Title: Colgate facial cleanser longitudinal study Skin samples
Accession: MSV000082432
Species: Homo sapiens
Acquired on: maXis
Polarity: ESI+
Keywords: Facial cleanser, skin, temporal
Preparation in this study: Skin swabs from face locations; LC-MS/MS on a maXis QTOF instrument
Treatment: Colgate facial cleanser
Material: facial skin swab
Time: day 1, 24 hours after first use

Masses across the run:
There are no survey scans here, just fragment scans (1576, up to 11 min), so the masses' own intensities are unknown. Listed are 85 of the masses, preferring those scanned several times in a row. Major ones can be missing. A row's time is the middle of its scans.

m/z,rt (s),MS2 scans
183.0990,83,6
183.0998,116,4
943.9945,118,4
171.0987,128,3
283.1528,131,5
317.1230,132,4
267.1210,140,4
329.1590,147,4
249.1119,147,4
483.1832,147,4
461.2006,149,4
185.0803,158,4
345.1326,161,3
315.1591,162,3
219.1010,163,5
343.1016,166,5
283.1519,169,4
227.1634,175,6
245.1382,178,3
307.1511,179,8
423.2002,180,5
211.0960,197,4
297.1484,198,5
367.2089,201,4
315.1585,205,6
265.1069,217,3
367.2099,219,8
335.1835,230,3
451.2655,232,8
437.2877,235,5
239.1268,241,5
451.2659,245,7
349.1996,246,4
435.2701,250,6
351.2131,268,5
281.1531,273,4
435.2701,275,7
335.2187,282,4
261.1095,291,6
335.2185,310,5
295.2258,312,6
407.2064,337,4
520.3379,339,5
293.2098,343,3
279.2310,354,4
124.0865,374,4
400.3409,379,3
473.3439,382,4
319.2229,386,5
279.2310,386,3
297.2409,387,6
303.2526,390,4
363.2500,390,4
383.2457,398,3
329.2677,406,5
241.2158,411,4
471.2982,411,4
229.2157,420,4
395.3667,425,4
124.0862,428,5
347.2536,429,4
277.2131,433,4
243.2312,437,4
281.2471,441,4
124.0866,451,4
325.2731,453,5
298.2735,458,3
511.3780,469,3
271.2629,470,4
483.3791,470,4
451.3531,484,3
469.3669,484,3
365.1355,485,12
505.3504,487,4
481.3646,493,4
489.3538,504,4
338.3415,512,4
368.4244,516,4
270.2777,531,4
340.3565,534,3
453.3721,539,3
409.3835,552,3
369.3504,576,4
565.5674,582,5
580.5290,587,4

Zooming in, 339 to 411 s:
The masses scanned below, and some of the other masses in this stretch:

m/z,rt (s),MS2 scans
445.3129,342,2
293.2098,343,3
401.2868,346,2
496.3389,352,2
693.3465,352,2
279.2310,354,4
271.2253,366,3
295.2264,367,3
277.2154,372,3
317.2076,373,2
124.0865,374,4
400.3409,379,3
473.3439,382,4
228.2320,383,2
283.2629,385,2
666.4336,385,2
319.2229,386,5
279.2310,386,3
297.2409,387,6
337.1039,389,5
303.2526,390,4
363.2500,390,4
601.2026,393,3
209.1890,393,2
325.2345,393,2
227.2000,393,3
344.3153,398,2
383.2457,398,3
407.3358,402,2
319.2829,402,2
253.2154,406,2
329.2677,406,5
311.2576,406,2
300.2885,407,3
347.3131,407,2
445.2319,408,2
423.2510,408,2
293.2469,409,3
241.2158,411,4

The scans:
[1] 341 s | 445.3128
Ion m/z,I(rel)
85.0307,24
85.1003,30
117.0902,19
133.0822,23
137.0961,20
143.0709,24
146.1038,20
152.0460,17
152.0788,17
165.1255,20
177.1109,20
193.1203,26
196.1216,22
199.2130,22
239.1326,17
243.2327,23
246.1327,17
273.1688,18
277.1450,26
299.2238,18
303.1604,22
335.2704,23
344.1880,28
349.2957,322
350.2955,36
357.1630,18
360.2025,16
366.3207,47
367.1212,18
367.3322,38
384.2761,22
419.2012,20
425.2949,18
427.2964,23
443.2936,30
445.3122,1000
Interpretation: C22H46NaO7+; most likely C22H46O7 as [M+Na]+. No structure assigned. Class: Organooxygen compounds. This ion alone may not settle the call.
Fragment ions:
  85.1003 C6H13+
  117.0902 C6H13O2+
  137.0961 C9H13O+
  143.0709 C7H11O3+
  165.1255 C9H18NaO+
  177.1109 C8H17O4+
  243.2327 C15H31O2+
  273.1688 C12H26NaO5+ (C10H20O2 lost)
  349.2957 C19H41O5+ (C3H5NaO2 lost)
  445.3122 C22H46NaO7+ precursor

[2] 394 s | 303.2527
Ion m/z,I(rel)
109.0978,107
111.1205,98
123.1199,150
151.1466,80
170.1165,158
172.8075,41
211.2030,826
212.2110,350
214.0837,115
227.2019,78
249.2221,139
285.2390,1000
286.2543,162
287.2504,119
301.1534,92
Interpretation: Ion formula C17H35O4+; adduct and structure open. This scan alone may not settle the call. Much of the strong signal is not assigned to this ion.

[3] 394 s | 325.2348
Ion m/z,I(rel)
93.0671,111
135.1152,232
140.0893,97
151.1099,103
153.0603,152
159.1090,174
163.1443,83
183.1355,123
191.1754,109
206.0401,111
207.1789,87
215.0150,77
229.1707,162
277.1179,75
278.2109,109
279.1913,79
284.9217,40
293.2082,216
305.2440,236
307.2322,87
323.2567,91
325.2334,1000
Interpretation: Precursor loses CH4O to 293.2082, C2H6O to 279.1913.

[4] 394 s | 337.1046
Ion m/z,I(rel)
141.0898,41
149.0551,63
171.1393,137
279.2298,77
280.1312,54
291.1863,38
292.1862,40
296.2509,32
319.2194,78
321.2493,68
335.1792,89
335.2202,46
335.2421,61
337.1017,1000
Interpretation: Ion formula C18H18NaO5+; adduct and structure open. This ion alone may not settle the call.

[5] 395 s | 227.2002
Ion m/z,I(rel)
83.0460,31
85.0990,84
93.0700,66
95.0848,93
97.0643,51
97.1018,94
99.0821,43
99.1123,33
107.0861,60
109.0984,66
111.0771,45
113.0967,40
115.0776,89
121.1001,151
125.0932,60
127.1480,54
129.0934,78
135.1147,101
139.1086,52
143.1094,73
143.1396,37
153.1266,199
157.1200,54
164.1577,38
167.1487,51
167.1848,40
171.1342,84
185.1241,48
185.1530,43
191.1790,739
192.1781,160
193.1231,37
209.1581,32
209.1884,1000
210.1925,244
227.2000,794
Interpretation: [M+H]+ of C14H26O2; a weak lead is delta-Tetradecalactone, CCCCCCCCCC1CCCC(=O)O1 or something close to it.
Fragment ions:
  93.0700 C7H9+
  95.0848 C7H11+ (C7H16O2 lost)
  97.0643 C6H9O+ (C8H18O lost)
  97.1018 C7H13+ (C7H14O2 lost)
  107.0861 C8H11+
  121.1001 C9H13+
  127.1480 C9H19+ (C5H8O2 lost)
  153.1266 C10H17O+ (C4H10O lost)
  185.1530 C11H21O2+ (C3H6 lost)
  191.1790 C14H23+ (2 H2O lost)
  209.1884 C14H25O+ (H2O lost)
  227.2000 C14H27O2+ precursor
Possible structures for C14H26O2 [M+H]+ (probability):
  delta-Tetradecalactone, CCCCCCCCCC1CCCC(=O)O1 (0.36)
  gamma-Tetradecalactone, CCCCCCCCCCC1CCC(=O)O1 (0.07)
  8-heptyloxocan-2-one, CCCCCCCC1CCCCCC(=O)O1 (0.04)
  none of these (0.53)

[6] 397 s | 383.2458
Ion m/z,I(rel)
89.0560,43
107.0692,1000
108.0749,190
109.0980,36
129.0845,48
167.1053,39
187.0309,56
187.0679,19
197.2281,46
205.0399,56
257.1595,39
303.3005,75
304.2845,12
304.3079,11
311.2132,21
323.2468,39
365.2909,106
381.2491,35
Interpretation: [M+H]+ of C18H38O6S; probably 2-(2-tetradecoxyethoxy)ethyl hydrogen sulfate, CCCCCCCCCCCCCCOCCOCCOS(=O)(=O)O or a near isomer. Class: Organic sulfuric acids and derivatives. This scan alone may not settle the call.
Fragment ions:
  107.0692 C4H11O3+

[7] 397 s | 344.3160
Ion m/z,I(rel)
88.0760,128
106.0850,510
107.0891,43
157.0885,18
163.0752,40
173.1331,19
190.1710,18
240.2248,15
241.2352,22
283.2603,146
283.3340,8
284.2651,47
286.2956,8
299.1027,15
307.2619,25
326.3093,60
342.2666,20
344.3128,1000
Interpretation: C20H42NO3+; most likely C20H41NO3 as [M+H]+. No structure assigned. This scan alone may not settle the call.
Fragment ions:
  88.0760 C4H10NO+
  106.0850 C4H12NO2+
  344.3128 C20H42NO3+ precursor
Possible structures for C20H41NO3 [M+H]+ (probability):
  N,N-bis(2-hydroxyethyl)hexadecanamide, CCCCCCCCCCCCCCCC(=O)N(CCO)CCO (0.12)
  none of these (0.88)

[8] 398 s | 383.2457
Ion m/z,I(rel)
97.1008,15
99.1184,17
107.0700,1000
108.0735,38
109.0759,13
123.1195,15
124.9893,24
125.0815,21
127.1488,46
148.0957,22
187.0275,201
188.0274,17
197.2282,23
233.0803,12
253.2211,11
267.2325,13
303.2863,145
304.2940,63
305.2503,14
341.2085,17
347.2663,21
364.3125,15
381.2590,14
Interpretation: [M+H]+ of C18H38O6S; probably 2-(2-tetradecoxyethoxy)ethyl hydrogen sulfate, CCCCCCCCCCCCCCOCCOCCOS(=O)(=O)O or a near isomer. Class: Organic sulfuric acids and derivatives.
Fragment ions:
  107.0700 C4H11O3+
  127.1488 C9H19+
  187.0275 C4H11O6S+ (C14H28 lost)

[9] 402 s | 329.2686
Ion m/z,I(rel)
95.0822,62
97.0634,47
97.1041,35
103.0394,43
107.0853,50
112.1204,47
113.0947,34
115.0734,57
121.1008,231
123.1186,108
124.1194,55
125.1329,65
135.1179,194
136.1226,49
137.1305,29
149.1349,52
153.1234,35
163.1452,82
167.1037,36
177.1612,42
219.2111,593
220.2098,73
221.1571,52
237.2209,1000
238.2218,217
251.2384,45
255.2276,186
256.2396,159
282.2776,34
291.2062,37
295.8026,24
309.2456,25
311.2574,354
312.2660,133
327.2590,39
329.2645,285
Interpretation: Probably MG 16:1, C19H36O4, as [M+H]+.
Fragment ions:
  97.0634 C6H9O+
  103.0394 C4H7O3+
  107.0853 C8H11+
  121.1008 C9H13+
  125.1329 C9H17+
  135.1179 C10H15+
  219.2111 C16H27+
  237.2209 C16H29O+ (C3H8O3 lost)
  251.2384 C17H31O+ (C2H6O3 lost)
  311.2574 C19H35O3+ (H2O lost)
  329.2645 C19H37O4+ precursor

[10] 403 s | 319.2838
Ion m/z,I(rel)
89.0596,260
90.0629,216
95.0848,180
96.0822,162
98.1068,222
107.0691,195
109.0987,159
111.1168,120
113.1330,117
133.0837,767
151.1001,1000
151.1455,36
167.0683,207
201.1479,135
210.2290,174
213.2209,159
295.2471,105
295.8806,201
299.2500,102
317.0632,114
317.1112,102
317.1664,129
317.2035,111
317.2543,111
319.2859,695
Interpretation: C18H39O4+; most likely C18H38O4 as [M+H]+. No structure assigned. Much of the strong signal is not assigned to this ion.

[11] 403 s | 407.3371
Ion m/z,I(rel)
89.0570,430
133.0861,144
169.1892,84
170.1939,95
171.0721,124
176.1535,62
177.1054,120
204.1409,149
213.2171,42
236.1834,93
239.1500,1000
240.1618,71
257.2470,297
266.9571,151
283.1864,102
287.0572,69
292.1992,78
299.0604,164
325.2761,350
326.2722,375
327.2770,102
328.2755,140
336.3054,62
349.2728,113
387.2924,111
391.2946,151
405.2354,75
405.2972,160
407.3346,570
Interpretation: Ion formula probably C22H47O6+.

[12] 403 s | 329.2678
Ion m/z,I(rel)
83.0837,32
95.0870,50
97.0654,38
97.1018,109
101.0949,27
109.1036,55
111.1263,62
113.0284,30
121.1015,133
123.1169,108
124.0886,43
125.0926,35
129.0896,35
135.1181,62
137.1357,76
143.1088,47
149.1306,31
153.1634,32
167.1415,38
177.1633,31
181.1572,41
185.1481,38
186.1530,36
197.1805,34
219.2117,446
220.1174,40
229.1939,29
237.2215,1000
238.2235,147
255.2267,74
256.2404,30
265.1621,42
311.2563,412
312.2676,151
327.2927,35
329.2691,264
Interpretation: Probably MG 16:1, C19H36O4, as [M+H]+.
Fragment ions:
  97.1018 C7H13+
  121.1015 C9H13+
  123.1169 C9H15+
  181.1572 C12H21O+ (C7H16O3 lost)
  219.2117 C16H27+
  237.2215 C16H29O+ (C3H8O3 lost)
  311.2563 C19H35O3+ (H2O lost)
  329.2691 C19H37O4+ precursor

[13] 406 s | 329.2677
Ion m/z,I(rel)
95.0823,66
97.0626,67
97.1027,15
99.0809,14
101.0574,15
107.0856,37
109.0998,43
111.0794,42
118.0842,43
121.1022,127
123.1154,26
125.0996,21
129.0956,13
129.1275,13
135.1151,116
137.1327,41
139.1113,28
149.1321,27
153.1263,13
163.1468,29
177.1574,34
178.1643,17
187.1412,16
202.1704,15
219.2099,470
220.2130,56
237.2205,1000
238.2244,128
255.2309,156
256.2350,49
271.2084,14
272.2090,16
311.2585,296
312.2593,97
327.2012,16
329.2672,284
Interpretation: Probably MG 16:1, C19H36O4, as [M+H]+.
Fragment ions:
  109.0998 C8H13+
  111.0794 C7H11O+
  121.1022 C9H13+
  137.1327 C10H17+ (C9H20O4 lost)
  219.2099 C16H27+
  237.2205 C16H29O+ (C3H8O3 lost)
  255.2309 C16H31O2+ (C3H6O2 lost)
  311.2585 C19H35O3+ (H2O lost)
  329.2672 C19H37O4+ precursor

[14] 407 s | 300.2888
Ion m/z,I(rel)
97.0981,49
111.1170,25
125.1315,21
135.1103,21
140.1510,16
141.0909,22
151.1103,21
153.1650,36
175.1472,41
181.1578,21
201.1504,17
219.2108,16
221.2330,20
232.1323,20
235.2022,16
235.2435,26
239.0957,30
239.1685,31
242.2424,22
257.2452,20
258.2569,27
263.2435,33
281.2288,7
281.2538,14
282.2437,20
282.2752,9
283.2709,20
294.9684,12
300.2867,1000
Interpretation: Ion formula C18H38NO2+; adduct and structure open.

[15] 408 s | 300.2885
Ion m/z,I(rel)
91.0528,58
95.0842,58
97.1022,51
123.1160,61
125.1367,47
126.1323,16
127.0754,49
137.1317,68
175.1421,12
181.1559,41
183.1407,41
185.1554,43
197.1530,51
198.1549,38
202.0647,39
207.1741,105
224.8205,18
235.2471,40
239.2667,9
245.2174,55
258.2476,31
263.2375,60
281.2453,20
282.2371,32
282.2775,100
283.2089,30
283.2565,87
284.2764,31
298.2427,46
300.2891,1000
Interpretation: Ion formula probably C18H38NO2+.

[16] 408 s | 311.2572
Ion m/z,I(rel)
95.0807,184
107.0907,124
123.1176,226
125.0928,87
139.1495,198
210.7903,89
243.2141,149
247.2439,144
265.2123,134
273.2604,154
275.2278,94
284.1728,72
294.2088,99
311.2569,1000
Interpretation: Ion formula probably C19H35O3+.

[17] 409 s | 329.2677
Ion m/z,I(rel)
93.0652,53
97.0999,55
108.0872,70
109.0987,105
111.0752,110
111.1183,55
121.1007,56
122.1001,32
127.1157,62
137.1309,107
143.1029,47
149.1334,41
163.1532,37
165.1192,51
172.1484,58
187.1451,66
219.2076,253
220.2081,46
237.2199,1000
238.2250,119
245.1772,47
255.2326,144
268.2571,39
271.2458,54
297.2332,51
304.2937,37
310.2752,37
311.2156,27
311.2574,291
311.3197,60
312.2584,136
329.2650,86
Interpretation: Probably MG 16:1, C19H36O4, as [M+H]+.
Fragment ions:
  97.0999 C7H13+
  121.1007 C9H13+
  149.1334 C11H17+
  237.2199 C16H29O+ (C3H8O3 lost)
  255.2326 C16H31O2+ (C3H6O2 lost)
  311.2574 C19H35O3+ (H2O lost)
  329.2650 C19H37O4+ precursor

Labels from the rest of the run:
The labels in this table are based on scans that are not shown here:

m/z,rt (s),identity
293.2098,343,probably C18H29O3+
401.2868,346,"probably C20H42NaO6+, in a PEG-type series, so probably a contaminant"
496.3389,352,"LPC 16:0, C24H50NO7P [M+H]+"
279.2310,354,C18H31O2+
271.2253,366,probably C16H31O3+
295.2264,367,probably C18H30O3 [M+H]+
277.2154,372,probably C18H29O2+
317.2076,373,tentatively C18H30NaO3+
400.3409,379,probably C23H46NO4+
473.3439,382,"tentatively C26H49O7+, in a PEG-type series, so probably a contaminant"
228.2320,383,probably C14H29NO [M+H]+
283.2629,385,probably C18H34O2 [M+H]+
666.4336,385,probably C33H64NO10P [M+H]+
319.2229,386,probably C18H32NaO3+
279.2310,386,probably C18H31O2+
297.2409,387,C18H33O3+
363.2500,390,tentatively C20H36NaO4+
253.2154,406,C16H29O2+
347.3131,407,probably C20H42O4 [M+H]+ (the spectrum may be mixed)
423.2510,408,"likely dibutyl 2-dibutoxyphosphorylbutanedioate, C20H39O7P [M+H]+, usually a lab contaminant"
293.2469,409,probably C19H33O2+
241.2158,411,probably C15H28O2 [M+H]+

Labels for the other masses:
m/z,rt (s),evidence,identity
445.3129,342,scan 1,"probably C22H46O7 [M+Na]+, in a PEG-type series, so probably a contaminant"
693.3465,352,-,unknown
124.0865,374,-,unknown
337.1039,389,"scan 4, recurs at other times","probably C18H18NaO5+ (perhaps background, or a peak's tail)"
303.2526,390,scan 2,probably C17H35O4+ (the spectrum may be mixed)
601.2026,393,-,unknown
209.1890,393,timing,probably [M+H-H2O]+ of the molecule that gives 227.2000 (tentatively delta-Tetradecalactone or an isomer)
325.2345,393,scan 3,unknown
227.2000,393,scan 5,"tentatively delta-Tetradecalactone or an isomer, C14H26O2 [M+H]+"
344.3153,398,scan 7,probably C20H41NO3 [M+H]+
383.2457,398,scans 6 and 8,"likely 2-(2-tetradecoxyethoxy)ethyl hydrogen sulfate or an isomer, C18H38O6S [M+H]+, usually a lab contaminant"
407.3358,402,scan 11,tentatively C22H47O6+
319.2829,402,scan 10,probably C18H38O4 [M+H]+ (the spectrum may be mixed)
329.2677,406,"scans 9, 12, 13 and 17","likely MG 16:1, C19H36O4 [M+H]+"
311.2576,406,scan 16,tentatively C19H35O3+
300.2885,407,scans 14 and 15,probably C18H38NO2+
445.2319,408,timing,"probably [M+Na]+ of the molecule that gives 423.2510 (likely dibutyl 2-dibutoxyphosphorylbutanedioate), usually a lab contaminant"

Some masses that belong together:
- At 393 s, 2 masses probably come from one molecule, tentatively delta-Tetradecalactone or an isomer (C14H26O2): 227.2000 [M+H]+ and 209.1890 [M+H-H2O]+.
- At 408 s, 2 masses probably come from one molecule, likely dibutyl 2-dibutoxyphosphorylbutanedioate (C20H39O7P), usually a lab contaminant: 423.2510 [M+H]+ and 445.2319 [M+Na]+.